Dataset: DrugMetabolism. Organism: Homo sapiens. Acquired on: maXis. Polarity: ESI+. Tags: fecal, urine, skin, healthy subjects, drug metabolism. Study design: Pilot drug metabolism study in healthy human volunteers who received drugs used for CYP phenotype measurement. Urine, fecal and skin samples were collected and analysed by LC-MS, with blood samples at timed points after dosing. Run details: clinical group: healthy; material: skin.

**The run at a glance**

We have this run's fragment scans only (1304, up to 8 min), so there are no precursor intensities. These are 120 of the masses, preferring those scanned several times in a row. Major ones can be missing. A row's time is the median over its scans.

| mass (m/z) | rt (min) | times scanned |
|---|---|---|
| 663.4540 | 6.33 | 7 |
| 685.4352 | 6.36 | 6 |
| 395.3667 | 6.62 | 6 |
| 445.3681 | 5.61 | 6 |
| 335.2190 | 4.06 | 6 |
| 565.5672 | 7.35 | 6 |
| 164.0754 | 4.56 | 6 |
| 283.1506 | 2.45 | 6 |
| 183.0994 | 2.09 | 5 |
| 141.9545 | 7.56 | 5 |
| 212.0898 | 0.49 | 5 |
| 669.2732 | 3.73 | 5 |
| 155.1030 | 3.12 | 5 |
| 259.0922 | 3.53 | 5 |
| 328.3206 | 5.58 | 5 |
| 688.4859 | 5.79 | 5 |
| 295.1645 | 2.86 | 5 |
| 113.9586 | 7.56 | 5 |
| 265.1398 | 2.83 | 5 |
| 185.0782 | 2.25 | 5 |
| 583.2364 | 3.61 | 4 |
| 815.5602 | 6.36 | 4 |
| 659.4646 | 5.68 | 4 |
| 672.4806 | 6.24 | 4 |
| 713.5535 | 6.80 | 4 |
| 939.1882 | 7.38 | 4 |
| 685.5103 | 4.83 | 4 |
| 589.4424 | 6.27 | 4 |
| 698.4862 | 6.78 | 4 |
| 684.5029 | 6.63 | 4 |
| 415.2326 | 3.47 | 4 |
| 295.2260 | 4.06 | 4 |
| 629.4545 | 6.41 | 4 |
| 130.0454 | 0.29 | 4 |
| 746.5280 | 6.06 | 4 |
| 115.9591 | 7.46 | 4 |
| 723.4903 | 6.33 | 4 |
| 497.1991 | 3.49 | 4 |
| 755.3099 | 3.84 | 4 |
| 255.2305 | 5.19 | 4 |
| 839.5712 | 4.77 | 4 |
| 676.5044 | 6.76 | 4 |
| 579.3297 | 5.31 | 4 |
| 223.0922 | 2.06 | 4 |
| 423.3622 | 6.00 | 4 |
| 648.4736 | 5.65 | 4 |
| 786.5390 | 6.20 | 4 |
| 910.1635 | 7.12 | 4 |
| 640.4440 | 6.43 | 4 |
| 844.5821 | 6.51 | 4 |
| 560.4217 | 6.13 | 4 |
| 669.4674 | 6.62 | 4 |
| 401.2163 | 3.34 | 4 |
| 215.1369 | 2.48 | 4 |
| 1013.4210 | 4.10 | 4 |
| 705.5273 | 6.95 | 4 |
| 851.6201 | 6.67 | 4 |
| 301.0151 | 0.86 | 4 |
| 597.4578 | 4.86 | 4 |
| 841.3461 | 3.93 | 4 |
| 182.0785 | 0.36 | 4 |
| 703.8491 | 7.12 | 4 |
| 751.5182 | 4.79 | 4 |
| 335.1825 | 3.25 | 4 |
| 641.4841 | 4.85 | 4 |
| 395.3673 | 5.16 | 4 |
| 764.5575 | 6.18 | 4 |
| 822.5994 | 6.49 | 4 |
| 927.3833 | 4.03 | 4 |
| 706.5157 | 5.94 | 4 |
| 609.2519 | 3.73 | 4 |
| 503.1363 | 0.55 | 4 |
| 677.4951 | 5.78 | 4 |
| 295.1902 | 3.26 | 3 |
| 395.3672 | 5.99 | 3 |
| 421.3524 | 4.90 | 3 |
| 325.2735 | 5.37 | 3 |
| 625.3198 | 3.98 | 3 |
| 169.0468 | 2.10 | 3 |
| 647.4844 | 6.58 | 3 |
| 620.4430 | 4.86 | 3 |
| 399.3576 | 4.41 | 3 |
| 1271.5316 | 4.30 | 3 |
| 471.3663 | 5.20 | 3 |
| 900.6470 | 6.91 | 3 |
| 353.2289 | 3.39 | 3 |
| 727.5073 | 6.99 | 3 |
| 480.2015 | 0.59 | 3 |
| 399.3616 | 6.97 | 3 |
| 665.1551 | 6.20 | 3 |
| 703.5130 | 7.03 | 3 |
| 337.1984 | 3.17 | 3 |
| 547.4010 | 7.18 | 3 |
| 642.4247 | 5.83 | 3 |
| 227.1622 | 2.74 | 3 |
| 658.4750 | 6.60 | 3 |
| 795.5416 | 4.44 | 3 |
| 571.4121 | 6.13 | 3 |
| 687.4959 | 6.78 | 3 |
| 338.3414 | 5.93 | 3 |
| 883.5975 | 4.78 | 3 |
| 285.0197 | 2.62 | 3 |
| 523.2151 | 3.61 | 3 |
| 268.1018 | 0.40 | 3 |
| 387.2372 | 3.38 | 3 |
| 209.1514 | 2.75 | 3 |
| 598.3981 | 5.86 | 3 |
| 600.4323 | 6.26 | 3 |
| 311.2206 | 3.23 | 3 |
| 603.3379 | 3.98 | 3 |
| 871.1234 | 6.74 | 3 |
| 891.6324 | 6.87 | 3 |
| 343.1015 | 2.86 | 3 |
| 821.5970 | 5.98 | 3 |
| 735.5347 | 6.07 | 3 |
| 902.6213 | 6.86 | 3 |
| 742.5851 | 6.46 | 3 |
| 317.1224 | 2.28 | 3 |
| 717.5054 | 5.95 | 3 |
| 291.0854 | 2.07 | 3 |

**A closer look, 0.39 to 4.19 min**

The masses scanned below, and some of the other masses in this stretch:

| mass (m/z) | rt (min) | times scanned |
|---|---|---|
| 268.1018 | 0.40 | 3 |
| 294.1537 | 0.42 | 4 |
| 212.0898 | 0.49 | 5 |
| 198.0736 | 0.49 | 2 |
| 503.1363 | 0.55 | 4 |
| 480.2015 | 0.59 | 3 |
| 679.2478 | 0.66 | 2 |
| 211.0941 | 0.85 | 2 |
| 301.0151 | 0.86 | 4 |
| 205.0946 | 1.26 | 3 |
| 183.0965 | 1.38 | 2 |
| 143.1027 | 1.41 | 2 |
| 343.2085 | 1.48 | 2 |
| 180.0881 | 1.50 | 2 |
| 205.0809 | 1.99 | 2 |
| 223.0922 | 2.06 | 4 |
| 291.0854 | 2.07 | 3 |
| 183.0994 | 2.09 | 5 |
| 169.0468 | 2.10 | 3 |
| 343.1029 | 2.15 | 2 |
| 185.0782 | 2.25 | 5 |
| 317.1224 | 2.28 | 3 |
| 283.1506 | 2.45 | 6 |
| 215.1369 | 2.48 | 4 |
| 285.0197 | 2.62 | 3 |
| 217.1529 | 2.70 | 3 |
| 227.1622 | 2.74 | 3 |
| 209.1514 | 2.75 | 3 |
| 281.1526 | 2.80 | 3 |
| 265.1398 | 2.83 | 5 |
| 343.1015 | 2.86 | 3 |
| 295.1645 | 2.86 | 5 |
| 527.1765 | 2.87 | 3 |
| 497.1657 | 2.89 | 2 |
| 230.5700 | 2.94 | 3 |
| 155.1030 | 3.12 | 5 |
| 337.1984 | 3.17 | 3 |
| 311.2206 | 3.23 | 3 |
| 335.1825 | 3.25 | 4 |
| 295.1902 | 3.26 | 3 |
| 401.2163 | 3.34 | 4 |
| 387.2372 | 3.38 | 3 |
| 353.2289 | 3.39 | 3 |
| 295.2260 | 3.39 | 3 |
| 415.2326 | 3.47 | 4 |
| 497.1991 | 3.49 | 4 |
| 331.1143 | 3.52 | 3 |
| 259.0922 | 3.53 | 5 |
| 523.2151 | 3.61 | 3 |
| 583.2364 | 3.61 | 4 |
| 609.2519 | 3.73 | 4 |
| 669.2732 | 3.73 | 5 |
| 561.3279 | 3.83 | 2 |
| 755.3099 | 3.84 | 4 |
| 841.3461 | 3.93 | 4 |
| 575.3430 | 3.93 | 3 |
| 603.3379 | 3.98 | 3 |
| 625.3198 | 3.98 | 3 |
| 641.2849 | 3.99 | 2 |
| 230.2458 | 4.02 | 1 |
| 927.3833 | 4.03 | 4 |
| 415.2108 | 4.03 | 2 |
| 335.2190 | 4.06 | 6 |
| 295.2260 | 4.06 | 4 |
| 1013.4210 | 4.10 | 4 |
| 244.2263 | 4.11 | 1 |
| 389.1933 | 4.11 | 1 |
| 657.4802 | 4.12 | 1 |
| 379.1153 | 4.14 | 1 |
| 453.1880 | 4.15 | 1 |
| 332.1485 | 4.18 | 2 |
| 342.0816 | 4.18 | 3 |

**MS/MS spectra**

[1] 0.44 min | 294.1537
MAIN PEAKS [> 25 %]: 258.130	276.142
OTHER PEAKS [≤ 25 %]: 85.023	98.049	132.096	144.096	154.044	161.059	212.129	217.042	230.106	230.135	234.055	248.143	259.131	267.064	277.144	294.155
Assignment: C12H24NO7+; most likely C12H23NO7 as [M+H]+. No structure assigned. Estimated probability 0.81.
Peak assignments:
  m/z 161.059 C10H9O2+
  m/z 212.129 C11H18NO3+
  m/z 258.130 C12H20NO5+ (loss of 2 H2O)
  m/z 276.142 C12H22NO6+ (loss of H2O)
  m/z 294.155 C12H24NO7+ (precursor)

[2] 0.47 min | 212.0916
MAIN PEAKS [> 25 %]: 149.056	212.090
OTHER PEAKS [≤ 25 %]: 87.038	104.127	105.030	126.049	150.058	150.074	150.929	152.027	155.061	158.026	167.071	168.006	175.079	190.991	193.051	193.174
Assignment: Ion formula probably C10H14NO4+. Some main peaks are unassigned, so the spectrum may be mixed.

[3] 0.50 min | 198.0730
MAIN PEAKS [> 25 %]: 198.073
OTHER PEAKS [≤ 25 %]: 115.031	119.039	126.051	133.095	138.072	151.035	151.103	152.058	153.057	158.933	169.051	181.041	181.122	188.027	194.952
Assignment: Ion formula probably C7H13NNaO4+. This scan alone may not settle the call.

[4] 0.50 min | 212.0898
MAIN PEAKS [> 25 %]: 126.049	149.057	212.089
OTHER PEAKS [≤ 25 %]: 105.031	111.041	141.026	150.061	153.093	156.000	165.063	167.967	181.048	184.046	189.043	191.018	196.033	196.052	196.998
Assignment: C10H14NO4+; most likely C10H10O4 as [M+NH4]+. No structure assigned. Some main peaks are unassigned, so the spectrum may be mixed.

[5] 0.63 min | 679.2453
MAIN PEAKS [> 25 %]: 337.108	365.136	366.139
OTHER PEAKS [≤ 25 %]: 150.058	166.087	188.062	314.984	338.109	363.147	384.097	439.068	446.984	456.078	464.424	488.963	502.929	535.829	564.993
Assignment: Formula: undetermined. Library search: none.

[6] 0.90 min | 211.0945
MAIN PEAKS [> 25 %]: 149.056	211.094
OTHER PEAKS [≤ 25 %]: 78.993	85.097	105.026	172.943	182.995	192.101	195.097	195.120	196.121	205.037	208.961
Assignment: Ion formula probably C9H16NaO4+. This scan alone may not settle the call. Estimated probability 0.80.
Peak assignments:
  m/z 149.056 C7H10NaO2+ (loss of C2H6O2)
  m/z 211.094 C9H16NaO4+ (precursor)

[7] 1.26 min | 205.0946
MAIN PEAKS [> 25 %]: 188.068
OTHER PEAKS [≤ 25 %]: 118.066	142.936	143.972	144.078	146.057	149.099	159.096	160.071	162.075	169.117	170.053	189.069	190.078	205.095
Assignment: Composition C11H13N2O2+; not identified further. This scan alone may not settle the call.

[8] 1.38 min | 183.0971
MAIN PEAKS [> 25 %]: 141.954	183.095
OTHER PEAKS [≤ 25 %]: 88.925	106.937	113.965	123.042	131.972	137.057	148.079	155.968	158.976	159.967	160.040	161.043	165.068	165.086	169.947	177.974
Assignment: Reads as inorganic or metal-containing ion. This scan alone may not settle the call. Estimated probability 0.73.

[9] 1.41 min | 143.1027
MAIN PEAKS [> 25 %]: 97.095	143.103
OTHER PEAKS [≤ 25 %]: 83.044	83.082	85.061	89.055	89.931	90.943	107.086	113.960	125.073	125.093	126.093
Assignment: Ion formula probably C6H16NaO2+. This ion alone may not settle the call.

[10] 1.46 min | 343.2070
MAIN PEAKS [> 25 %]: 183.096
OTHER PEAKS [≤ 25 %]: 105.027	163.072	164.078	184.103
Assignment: Composition C16H32NaO6+; not identified further. This scan alone may not settle the call. Some main peaks are unassigned, so the spectrum may be mixed.

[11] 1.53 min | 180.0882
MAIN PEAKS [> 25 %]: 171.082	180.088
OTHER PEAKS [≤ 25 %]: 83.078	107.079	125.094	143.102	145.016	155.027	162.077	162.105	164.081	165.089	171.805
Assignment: Composition C6H14NO5+; not identified further. May be an in-source fragment. Some main peaks are unassigned, so the spectrum may be mixed.

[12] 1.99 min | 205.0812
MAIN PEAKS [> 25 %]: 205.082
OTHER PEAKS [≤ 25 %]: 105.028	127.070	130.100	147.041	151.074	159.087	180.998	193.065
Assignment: Ion formula probably C10H14NaO3+. This scan alone may not settle the call.

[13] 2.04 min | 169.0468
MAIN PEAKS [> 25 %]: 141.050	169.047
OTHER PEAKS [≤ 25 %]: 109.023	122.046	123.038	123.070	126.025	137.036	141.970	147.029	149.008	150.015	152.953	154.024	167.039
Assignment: Ion formula probably C6H10NaO4+. This scan alone may not settle the call.

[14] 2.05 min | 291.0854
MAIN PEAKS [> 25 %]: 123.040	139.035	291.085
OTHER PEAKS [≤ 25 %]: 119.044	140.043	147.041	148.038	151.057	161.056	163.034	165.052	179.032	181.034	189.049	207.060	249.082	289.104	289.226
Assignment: Composition C15H15O6+; not identified further. This scan alone may not settle the call. Some main peaks are unassigned, so the spectrum may be mixed.

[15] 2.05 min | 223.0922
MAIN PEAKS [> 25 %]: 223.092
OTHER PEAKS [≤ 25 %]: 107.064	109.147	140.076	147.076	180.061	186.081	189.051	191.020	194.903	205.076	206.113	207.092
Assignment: Ion formula probably C10H16NaO4+. This scan alone may not settle the call.

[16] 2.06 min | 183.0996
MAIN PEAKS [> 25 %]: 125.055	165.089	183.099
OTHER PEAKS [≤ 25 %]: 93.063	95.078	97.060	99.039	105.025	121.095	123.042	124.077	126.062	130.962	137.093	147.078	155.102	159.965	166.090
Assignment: Ion formula probably C10H15O3+.

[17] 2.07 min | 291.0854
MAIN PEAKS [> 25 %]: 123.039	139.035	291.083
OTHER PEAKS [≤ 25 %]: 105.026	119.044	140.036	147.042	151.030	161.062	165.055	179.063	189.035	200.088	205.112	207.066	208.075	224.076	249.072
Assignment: Composition C15H15O6+; not identified further. This scan alone may not settle the call. Some main peaks are unassigned, so the spectrum may be mixed.

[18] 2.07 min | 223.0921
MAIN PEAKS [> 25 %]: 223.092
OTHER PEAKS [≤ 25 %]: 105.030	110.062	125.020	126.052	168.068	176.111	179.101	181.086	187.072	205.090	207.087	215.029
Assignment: Ion formula probably C10H16NaO4+. This scan alone may not settle the call.

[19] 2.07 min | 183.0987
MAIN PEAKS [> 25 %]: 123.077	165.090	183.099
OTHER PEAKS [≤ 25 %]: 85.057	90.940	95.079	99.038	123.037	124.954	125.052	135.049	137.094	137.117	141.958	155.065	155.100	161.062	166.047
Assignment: Ion formula probably C8H16NaO3+. This ion alone may not settle the call.

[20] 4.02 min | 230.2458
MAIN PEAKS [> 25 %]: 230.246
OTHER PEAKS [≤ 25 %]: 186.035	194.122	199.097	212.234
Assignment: Ion formula probably C14H32NO+. This scan alone may not settle the call.

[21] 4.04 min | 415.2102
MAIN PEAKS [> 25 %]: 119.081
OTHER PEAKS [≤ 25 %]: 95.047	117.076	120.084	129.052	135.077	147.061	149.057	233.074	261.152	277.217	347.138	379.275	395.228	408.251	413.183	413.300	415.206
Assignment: C24H31O6+; most likely C24H30O6 as [M+H]+. No structure assigned. Some main peaks are unassigned, so the spectrum may be mixed.

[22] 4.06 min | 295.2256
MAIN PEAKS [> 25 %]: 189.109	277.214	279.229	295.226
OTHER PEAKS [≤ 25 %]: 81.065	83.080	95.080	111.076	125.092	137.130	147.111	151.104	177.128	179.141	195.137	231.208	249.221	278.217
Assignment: Composition C18H31O3+; not identified further.

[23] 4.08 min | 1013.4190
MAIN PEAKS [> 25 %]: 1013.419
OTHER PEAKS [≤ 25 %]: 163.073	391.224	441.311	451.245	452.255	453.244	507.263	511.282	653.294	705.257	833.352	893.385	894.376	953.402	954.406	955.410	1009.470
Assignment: Ion formula probably C46H70NaO23+. This scan alone may not settle the call. Estimated probability 0.72.
Peak assignments:
  m/z 163.073 C8H12NaO2+
  m/z 833.352 C40H58NaO17+
  m/z 1013.419 C46H70NaO23+ (precursor)

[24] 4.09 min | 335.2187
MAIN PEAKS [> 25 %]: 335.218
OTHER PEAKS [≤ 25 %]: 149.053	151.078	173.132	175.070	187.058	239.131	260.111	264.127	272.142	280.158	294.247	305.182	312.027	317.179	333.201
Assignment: Ion formula probably C18H32NaO4+. This scan alone may not settle the call.

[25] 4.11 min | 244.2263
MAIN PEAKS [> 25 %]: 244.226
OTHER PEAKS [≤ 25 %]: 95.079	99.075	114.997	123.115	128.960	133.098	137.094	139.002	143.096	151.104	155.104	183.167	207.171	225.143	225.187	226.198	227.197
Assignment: Composition C14H30NO2+; not identified further. This scan alone may not settle the call.

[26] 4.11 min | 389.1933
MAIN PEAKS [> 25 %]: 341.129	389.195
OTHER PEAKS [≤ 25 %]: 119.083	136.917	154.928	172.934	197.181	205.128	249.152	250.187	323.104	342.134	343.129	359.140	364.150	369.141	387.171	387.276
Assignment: Ion formula probably C20H30NaO6+. This scan alone may not settle the call.

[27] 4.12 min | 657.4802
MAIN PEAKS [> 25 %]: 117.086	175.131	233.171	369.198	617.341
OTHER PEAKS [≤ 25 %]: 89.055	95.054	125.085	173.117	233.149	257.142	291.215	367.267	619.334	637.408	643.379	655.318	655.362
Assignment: Likely PPG (11), CC(O)COC(C)COC(C)COC(C)COC(C)COC(C)COC(C)COC(C)COC(C)COC(C)COC(C)CO (C33H68O12, [M+H]+). Some main peaks are unassigned, so the spectrum may be mixed.

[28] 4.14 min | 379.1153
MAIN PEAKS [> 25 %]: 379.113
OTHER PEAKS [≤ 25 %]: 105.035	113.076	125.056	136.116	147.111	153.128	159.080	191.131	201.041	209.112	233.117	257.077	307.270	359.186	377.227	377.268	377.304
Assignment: Ion formula probably C20H20NaO6+.

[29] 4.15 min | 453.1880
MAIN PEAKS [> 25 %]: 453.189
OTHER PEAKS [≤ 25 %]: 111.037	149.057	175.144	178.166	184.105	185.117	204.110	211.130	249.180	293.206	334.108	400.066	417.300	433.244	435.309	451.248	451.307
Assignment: Ion formula probably C24H30NaO7+. This ion alone may not settle the call.

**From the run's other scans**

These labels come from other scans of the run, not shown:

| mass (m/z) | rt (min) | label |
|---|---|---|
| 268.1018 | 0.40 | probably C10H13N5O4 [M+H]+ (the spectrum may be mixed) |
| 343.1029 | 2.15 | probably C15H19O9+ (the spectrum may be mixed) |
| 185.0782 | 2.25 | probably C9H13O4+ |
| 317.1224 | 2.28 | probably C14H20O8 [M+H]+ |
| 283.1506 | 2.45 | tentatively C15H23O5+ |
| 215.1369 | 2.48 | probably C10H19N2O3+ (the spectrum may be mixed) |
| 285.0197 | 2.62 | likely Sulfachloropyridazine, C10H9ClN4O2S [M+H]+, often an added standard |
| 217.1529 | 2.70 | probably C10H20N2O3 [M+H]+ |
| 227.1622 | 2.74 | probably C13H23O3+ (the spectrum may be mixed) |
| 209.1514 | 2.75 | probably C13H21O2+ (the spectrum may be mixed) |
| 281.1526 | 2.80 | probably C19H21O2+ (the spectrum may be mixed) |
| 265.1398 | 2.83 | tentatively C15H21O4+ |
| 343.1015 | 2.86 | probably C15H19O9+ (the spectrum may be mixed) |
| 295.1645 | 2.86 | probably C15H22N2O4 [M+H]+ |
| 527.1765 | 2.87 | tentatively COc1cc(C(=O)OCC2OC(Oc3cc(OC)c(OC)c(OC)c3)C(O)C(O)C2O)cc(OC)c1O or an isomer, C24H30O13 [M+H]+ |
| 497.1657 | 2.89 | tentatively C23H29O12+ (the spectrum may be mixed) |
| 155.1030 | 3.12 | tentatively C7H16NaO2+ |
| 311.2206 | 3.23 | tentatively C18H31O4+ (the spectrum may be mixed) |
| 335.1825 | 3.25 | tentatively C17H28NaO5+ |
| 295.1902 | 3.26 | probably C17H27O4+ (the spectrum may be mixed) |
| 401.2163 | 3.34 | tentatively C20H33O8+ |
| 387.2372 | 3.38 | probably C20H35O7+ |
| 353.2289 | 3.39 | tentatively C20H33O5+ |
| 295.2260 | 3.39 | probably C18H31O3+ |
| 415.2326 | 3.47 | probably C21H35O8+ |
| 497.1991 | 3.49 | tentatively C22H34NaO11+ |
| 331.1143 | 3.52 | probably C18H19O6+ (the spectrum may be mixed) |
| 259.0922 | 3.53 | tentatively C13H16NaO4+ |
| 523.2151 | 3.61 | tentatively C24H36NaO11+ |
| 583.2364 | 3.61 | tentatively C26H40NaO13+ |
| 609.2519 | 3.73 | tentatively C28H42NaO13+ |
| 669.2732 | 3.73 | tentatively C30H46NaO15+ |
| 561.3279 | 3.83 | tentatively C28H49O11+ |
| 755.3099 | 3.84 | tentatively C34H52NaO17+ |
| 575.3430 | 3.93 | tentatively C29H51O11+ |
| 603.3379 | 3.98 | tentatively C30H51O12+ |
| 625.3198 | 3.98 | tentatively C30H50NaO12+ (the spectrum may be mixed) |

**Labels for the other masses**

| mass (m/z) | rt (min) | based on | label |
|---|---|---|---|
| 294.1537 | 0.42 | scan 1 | probably C12H23NO7 [M+H]+ |
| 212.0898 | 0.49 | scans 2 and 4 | probably C10H10O4 [M+NH4]+ (the spectrum may be mixed) |
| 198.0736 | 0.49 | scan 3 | tentatively C7H13NNaO4+ |
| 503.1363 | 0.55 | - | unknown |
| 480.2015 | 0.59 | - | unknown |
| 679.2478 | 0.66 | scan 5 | unknown |
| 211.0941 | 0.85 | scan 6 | tentatively C9H16NaO4+ |
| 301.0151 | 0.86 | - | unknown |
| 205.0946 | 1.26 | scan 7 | probably C11H13N2O2+ |
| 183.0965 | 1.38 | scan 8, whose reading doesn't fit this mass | unknown |
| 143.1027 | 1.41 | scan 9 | tentatively C6H16NaO2+ |
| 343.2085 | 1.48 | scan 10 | probably C16H32NaO6+ (the spectrum may be mixed) |
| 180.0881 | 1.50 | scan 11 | probably C6H14NO5+ (the spectrum may be mixed) |
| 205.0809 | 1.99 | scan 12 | tentatively C10H14NaO3+ |
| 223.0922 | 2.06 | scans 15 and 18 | tentatively C10H16NaO4+ |
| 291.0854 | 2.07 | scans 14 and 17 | probably C15H15O6+ (the spectrum may be mixed) |
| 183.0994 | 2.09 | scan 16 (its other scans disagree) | tentatively C10H15O3+ |
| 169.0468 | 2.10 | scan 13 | tentatively C6H10NaO4+ |
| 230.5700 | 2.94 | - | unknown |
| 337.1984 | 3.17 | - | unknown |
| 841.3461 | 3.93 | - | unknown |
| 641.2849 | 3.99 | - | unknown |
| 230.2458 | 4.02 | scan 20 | tentatively C14H32NO+ |
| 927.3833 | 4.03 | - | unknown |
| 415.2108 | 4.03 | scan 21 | probably C24H30O6 [M+H]+ (the spectrum may be mixed) |
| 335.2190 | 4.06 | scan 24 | tentatively C18H32NaO4+ |
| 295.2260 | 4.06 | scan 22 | probably C18H31O3+ |
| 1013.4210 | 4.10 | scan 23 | tentatively C46H70NaO23+ |
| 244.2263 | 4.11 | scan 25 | probably C14H30NO2+ |
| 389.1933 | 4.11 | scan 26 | tentatively C20H30NaO6+ |
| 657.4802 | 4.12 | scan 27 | likely PPG (11), C33H68O12 [M+H]+ (the spectrum may be mixed), usually a lab contaminant |
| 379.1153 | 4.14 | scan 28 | tentatively C20H20NaO6+ |
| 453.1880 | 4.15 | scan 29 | tentatively C24H30NaO7+ |
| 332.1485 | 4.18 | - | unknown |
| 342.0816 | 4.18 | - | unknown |